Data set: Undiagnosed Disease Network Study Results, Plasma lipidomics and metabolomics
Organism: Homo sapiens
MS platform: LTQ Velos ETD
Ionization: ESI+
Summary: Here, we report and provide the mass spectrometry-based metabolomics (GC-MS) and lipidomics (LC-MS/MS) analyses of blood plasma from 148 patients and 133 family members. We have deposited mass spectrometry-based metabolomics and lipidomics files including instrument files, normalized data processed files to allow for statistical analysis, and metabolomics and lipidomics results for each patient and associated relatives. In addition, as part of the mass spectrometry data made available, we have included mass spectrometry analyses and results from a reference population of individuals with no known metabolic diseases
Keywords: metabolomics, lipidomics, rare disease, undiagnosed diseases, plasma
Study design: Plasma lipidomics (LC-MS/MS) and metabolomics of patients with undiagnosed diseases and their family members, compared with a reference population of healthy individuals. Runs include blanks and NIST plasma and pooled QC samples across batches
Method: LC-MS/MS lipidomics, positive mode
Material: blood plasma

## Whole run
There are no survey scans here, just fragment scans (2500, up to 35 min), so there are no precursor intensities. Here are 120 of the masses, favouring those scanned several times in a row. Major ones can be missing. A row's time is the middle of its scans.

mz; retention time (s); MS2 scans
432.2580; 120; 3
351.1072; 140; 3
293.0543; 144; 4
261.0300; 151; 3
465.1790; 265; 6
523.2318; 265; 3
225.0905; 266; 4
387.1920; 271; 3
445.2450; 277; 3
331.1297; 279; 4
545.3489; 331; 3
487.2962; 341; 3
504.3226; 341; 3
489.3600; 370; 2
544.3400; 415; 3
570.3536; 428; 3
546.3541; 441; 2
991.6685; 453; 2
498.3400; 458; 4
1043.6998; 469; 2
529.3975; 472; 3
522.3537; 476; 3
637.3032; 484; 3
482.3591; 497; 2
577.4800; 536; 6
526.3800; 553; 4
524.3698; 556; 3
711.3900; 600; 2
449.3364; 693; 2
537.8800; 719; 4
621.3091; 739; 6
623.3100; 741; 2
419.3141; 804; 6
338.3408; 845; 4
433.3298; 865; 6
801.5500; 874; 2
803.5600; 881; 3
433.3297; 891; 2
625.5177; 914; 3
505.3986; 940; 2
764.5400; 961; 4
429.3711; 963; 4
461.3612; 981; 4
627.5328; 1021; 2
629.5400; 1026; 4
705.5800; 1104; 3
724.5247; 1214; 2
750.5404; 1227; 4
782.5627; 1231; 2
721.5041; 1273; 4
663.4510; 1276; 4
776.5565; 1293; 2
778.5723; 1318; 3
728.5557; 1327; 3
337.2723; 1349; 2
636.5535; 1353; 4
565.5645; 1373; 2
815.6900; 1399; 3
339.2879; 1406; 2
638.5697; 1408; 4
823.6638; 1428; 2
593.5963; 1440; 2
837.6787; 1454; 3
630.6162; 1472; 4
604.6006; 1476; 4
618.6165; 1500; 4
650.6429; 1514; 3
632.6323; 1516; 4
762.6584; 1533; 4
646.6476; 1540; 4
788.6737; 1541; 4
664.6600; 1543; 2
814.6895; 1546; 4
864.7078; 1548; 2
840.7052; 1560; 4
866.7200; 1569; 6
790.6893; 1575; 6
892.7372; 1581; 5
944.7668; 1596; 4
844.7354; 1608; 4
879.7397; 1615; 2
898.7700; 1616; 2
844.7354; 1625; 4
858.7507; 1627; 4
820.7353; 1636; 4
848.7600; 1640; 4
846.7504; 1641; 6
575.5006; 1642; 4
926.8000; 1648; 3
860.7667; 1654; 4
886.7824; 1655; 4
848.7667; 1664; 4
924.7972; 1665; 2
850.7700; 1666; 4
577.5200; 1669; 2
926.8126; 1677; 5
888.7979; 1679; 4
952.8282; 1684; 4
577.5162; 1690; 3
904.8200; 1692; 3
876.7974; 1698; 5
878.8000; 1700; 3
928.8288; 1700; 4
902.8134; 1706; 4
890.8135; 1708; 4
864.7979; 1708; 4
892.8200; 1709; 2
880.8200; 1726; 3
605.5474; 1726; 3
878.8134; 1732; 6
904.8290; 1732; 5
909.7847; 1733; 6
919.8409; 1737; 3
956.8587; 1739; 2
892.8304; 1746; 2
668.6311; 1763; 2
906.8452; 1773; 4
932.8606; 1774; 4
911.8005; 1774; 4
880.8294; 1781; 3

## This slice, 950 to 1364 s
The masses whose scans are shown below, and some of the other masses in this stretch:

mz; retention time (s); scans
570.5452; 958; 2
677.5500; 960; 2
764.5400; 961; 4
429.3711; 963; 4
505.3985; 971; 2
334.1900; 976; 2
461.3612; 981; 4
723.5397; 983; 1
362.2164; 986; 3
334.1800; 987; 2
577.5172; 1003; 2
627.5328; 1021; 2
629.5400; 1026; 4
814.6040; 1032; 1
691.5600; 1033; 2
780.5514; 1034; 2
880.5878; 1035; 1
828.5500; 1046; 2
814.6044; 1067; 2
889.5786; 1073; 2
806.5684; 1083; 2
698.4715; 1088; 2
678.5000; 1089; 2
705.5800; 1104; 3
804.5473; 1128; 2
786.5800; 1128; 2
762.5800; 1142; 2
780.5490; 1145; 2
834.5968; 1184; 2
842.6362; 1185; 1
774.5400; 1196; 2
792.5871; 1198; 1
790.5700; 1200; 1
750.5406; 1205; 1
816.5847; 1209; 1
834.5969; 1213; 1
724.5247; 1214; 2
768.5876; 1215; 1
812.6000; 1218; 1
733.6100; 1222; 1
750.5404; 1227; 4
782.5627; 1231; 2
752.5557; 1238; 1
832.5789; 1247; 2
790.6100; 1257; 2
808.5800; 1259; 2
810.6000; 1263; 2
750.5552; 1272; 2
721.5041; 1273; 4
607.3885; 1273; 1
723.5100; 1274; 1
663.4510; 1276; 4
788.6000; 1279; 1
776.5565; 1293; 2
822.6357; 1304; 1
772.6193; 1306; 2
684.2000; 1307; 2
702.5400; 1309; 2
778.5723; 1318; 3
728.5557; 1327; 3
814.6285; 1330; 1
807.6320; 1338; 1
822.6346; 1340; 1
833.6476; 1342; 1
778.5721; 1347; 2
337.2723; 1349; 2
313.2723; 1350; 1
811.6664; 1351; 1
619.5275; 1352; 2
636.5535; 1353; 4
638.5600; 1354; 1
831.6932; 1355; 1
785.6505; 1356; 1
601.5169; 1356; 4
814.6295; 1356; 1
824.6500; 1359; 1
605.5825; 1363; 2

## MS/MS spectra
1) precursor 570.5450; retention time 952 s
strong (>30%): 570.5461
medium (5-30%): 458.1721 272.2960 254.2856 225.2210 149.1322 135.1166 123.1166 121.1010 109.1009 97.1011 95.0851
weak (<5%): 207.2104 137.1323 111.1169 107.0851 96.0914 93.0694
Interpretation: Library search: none. Formula: undetermined. Low-mass fragments fit 149.1322 C11H17+, 137.1323 C10H17+, 135.1166 C10H15+, 123.1166 C9H15+, 121.1010 C9H13+, 111.1169 C8H15+, 109.1009 C8H13+, 107.0851 C8H11+, 97.1011 C7H13+, 95.0851 C7H11+, 93.0694 C7H9+.

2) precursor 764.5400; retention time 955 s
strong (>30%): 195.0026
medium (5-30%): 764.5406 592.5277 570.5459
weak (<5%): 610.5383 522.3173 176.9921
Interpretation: Tentative composition C40H79NO10P+. This scan alone may not settle the call.

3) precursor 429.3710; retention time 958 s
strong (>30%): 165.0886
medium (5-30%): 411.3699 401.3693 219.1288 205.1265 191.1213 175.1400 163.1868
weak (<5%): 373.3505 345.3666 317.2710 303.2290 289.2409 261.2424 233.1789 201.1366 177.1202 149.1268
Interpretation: The ion is C29H49O2+. This scan alone may not settle the call. Much of the strong signal is not assigned to this ion.

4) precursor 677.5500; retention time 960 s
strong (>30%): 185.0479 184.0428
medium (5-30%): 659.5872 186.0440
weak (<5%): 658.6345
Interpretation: Reads as inorganic or metal-containing ion. This scan alone may not settle the call. (p = 0.76)

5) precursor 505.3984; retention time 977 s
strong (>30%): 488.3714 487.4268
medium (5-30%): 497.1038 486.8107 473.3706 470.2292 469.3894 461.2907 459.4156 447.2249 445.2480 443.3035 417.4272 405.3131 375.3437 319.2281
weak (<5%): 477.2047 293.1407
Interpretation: Tentative composition C30H53N2O4+.

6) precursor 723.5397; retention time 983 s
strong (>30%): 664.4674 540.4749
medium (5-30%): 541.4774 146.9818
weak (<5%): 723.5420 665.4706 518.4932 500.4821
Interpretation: A weak lead: SM 34:2;O2, C39H77N2O6P, [M+Na]+. (p = 0.54).
Peak formulas, by exact mass:
723.5420: C39H77N2NaO6P+ precursor
664.4674: C36H68NNaO6P+
146.9818: C2H5NaO4P+

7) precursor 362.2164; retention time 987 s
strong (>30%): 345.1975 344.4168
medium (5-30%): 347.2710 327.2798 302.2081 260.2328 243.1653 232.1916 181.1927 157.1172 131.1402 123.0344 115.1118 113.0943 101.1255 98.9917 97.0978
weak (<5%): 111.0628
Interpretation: The ion is C17H32NO7+. This scan alone may not settle the call.

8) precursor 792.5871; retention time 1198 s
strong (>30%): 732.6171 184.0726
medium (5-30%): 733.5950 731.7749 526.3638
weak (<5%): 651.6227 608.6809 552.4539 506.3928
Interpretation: ether phosphatidylcholine; PC O-38:6; C46H82NO7P; [M+H]+.
Peak formulas, by exact mass:
526.3638: C29H53NO5P+
184.0726: C5H15NO4P+

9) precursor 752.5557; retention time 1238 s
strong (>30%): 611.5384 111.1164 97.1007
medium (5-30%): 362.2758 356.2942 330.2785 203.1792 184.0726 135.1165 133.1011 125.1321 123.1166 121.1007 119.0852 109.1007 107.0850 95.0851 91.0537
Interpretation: The ion is C43H79NO7P+. (p = 0.99). Class: Glycerophospholipids.
Peak formulas, by exact mass:
611.5384: C41H71O3+
356.2942: C24H38NO+
330.2785: C22H36NO+
203.1792: C15H23+
184.0726: C5H15NO4P+
135.1165: C10H15+
133.1011: C10H13+
125.1321: C9H17+
123.1166: C9H15+
121.1007: C9H13+
119.0852: C9H11+
111.1164: C8H15+
109.1007: C8H13+
107.0850: C8H11+
97.1007: C7H13+
95.0851: C7H11+
91.0537: C7H7+

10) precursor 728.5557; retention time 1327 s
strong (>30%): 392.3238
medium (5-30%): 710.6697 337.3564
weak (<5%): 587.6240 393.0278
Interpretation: The ion is C41H79NO7P+. This scan alone may not settle the call.

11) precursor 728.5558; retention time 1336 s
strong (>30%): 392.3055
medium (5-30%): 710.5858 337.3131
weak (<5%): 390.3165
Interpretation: Tentative composition C41H79NO7P+. This scan alone may not settle the call. (p = 0.80)

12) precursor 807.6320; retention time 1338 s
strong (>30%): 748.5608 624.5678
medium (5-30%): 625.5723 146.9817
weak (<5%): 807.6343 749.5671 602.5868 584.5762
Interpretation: A weak lead: SM 40:2;O2, C45H89N2O6P, [M+Na]+. (p = 0.51).
Peak formulas, by exact mass:
807.6343: C45H89N2NaO6P+ precursor
748.5608: C42H80NNaO6P+
146.9817: C2H5NaO4P+

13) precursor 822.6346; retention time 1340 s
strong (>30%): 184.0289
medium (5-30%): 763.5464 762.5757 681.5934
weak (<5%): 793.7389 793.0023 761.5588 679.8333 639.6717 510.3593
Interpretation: Likely formula C48H88NO7P ([M+H]+, ion C48H89NO7P+). This scan alone may not settle the call. (p = 0.79).
Peak formulas, by exact mass:
762.5757: C45H81NO6P+
681.5934: C42H82O4P+
184.0289: C8H9O3P+•

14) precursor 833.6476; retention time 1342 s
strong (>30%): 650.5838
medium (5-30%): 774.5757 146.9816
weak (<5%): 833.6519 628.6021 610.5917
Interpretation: Likely formula C47H91N2O6P ([M+Na]+, ion C47H91N2NaO6P+). (p = 0.82). Class: Sphingolipids.
Peak formulas, by exact mass:
833.6519: C47H91N2NaO6P+ precursor
774.5757: C44H82NNaO6P+
146.9816: C2H5NaO4P+

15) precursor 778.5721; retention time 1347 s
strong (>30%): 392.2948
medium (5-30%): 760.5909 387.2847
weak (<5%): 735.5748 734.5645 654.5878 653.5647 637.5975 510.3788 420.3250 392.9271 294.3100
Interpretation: Tentative composition C45H81NO7P+. This scan alone may not settle the call. (p = 0.78).
Peak formulas, by exact mass:
392.2948: C27H38NO+

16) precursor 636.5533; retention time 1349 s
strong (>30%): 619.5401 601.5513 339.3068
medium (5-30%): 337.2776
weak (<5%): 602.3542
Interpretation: Tentative composition C39H74NO5+. This scan alone may not settle the call. Much of the strong signal is not assigned to this ion.

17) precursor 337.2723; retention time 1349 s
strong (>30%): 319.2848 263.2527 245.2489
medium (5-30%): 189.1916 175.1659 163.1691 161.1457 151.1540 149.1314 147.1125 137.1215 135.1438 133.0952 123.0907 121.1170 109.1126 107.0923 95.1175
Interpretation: Tentative composition C21H37O3+.

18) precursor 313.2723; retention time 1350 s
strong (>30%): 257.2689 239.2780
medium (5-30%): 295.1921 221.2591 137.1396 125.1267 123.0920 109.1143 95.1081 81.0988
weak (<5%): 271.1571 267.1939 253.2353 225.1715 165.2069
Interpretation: The ion is C19H37O3+. This scan alone may not settle the call.

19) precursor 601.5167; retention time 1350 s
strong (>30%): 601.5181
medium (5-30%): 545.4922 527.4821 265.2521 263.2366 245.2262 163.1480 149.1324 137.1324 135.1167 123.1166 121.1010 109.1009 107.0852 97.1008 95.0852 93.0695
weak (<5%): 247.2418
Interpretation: Tentative composition C39H69O4+. (p = 0.85).
Peak formulas, by exact mass:
601.5181: C39H69O4+ precursor
545.4922: C36H65O3+
527.4821: C36H63O2+
265.2521: C18H33O+
263.2366: C18H31O+
247.2418: C18H31+
245.2262: C18H29+
163.1480: C12H19+
149.1324: C11H17+
137.1324: C10H17+
135.1167: C10H15+
123.1166: C9H15+
121.1010: C9H13+
109.1009: C8H13+
107.0852: C8H11+
97.1008: C7H13+
95.0852: C7H11+
93.0695: C7H9+

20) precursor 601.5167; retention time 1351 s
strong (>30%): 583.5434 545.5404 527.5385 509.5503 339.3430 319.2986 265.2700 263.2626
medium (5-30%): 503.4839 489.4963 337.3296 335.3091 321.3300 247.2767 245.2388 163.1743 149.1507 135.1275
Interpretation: Tentative composition C39H69O4+.

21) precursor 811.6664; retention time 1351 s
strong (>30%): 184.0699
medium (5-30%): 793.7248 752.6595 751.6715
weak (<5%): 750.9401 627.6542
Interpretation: Tentative composition C47H92N2O6P+. This scan alone may not settle the call.

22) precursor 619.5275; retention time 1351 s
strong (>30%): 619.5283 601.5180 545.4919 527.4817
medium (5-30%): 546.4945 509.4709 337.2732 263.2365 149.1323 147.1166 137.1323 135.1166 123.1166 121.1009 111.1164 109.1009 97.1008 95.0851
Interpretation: Likely formula C39H70O5 ([M+H]+, ion C39H71O5+). (p = 0.85).
Peak formulas, by exact mass:
619.5283: C39H71O5+ precursor
601.5180: C39H69O4+
545.4919: C36H65O3+
527.4817: C36H63O2+
509.4709: C36H61O+
337.2732: C21H37O3+
263.2365: C18H31O+
149.1323: C11H17+
147.1166: C11H15+
137.1323: C10H17+
135.1166: C10H15+
123.1166: C9H15+
121.1009: C9H13+
111.1164: C8H15+
109.1009: C8H13+
97.1008: C7H13+
95.0851: C7H11+

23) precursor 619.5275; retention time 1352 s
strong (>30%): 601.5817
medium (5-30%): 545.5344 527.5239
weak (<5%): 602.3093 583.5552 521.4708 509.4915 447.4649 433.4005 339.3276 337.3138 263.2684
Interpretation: Reads as inorganic or metal-containing ion. (p = 0.80)

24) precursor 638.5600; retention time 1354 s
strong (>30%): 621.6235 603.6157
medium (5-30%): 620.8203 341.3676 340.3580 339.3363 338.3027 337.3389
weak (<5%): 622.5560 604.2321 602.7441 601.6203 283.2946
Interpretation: Tentative composition C39H74NO5+. The selected precursor is its M+2 isotope peak.

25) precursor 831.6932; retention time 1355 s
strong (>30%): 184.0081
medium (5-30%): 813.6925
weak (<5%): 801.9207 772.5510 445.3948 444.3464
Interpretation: Tentative composition C47H96N2O7P+. This scan alone may not settle the call.

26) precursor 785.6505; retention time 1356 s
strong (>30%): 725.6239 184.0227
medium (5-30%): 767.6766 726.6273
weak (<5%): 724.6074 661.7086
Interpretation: Tentative composition C45H90N2O6P+. This scan alone may not settle the call.

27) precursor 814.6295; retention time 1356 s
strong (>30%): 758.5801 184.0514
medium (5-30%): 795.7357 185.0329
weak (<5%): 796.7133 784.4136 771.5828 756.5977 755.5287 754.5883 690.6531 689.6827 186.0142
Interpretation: A weak lead: PC 38:2, C46H88NO8P, [M+H]+. This scan alone may not settle the call. (p = 0.69)

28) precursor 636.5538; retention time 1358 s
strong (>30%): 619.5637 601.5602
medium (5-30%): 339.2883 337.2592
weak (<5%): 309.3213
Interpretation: Comes out with scan 22, and together they fit one molecule, C39H70O5, as [M+H]+ there and [M+NH4]+ here. So this ion is probably C39H74NO5+.

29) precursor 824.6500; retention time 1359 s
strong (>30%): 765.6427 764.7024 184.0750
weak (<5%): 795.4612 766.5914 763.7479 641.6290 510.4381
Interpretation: Likely formula C48H90NO7P ([M+H]+, ion C48H91NO7P+). This scan alone may not settle the call. (p = 0.75).
Peak formulas, by exact mass:
184.0750: C12H10NO+

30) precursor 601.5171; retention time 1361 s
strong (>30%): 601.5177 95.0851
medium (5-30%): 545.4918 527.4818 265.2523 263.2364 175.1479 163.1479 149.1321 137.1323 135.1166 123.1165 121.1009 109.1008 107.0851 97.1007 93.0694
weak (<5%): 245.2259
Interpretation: Tentative composition C39H69O4+. (p = 0.85).
Peak formulas, by exact mass:
601.5177: C39H69O4+ precursor
545.4918: C36H65O3+
527.4818: C36H63O2+
265.2523: C18H33O+
263.2364: C18H31O+
245.2259: C18H29+
175.1479: C13H19+
163.1479: C12H19+
149.1321: C11H17+
137.1323: C10H17+
135.1166: C10H15+
123.1165: C9H15+
121.1009: C9H13+
109.1008: C8H13+
107.0851: C8H11+
97.1007: C7H13+
95.0851: C7H11+
93.0694: C7H9+

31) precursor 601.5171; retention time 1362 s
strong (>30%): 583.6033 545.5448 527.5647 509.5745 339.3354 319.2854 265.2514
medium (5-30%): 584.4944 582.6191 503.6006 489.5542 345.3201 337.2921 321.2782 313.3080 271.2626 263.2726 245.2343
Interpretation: Tentative composition C39H69O4+.

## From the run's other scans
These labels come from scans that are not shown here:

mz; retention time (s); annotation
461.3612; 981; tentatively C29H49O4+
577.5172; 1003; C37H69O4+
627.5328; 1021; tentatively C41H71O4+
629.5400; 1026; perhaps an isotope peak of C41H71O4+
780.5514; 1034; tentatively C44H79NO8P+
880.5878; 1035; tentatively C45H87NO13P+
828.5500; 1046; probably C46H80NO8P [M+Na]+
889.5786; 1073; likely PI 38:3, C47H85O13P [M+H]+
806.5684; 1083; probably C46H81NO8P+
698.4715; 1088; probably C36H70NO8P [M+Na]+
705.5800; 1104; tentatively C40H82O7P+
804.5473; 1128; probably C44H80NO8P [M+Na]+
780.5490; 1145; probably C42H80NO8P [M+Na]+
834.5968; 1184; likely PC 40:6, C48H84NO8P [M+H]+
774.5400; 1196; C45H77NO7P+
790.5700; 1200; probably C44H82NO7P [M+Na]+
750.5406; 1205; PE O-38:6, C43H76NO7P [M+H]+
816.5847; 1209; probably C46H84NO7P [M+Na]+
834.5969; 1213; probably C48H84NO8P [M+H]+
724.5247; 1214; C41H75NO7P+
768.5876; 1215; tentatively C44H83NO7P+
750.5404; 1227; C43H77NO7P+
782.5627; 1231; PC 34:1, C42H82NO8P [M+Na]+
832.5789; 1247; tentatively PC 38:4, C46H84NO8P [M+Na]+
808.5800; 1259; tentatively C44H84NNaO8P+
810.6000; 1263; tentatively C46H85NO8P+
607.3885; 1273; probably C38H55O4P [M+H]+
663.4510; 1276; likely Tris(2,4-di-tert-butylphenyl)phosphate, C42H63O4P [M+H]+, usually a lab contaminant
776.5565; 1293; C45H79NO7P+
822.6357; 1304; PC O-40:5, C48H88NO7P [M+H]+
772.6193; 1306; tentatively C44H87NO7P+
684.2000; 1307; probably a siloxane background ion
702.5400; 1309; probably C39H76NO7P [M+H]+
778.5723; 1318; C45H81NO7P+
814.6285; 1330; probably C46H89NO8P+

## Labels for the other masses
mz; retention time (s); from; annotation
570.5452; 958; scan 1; unlabelled
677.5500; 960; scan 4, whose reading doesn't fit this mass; unlabelled
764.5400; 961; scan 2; tentatively C40H79NO10P+
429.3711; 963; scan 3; probably C29H49O2+ (the spectrum may be mixed)
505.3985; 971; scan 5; tentatively C30H53N2O4+
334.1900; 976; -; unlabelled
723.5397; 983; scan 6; tentatively SM 34:2;O2, C39H77N2O6P [M+Na]+
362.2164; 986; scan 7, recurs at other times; probably C17H32NO7+ (perhaps background, or a peak's tail)
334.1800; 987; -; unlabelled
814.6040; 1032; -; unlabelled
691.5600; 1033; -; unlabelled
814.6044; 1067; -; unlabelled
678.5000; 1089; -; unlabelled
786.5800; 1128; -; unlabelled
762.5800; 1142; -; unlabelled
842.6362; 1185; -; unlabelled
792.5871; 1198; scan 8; PC O-38:6, C46H82NO7P [M+H]+
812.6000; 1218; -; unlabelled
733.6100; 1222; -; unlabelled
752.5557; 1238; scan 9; C43H79NO7P+
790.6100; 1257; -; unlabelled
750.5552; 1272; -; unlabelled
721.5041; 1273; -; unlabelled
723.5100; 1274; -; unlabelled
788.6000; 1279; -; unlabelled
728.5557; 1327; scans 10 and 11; probably C41H79NO7P+
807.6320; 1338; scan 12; tentatively SM 40:2;O2, C45H89N2O6P [M+Na]+
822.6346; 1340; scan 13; probably C48H88NO7P [M+H]+
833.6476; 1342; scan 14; probably C47H91N2O6P [M+Na]+
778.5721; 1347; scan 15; tentatively C45H81NO7P+
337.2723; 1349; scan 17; tentatively C21H37O3+
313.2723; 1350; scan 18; probably C19H37O3+
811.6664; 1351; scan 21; tentatively C47H92N2O6P+
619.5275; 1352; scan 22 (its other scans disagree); probably C39H70O5 [M+H]+
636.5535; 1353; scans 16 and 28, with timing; probably [M+NH4]+ of the molecule that gives 619.5275 (C39H70O5)
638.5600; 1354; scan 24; perhaps an isotope peak of C39H74NO5+
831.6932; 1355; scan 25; tentatively C47H96N2O7P+
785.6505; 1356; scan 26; tentatively C45H90N2O6P+
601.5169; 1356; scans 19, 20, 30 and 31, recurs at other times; tentatively C39H69O4+ (perhaps background, or a peak's tail)
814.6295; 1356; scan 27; tentatively PC 38:2, C46H88NO8P [M+H]+
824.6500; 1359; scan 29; probably C48H90NO7P [M+H]+
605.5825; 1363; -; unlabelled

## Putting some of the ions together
- At 1352 s, 2 masses probably come from one molecule, C39H70O5: 619.5275 [M+H]+ and 636.5535 [M+NH4]+.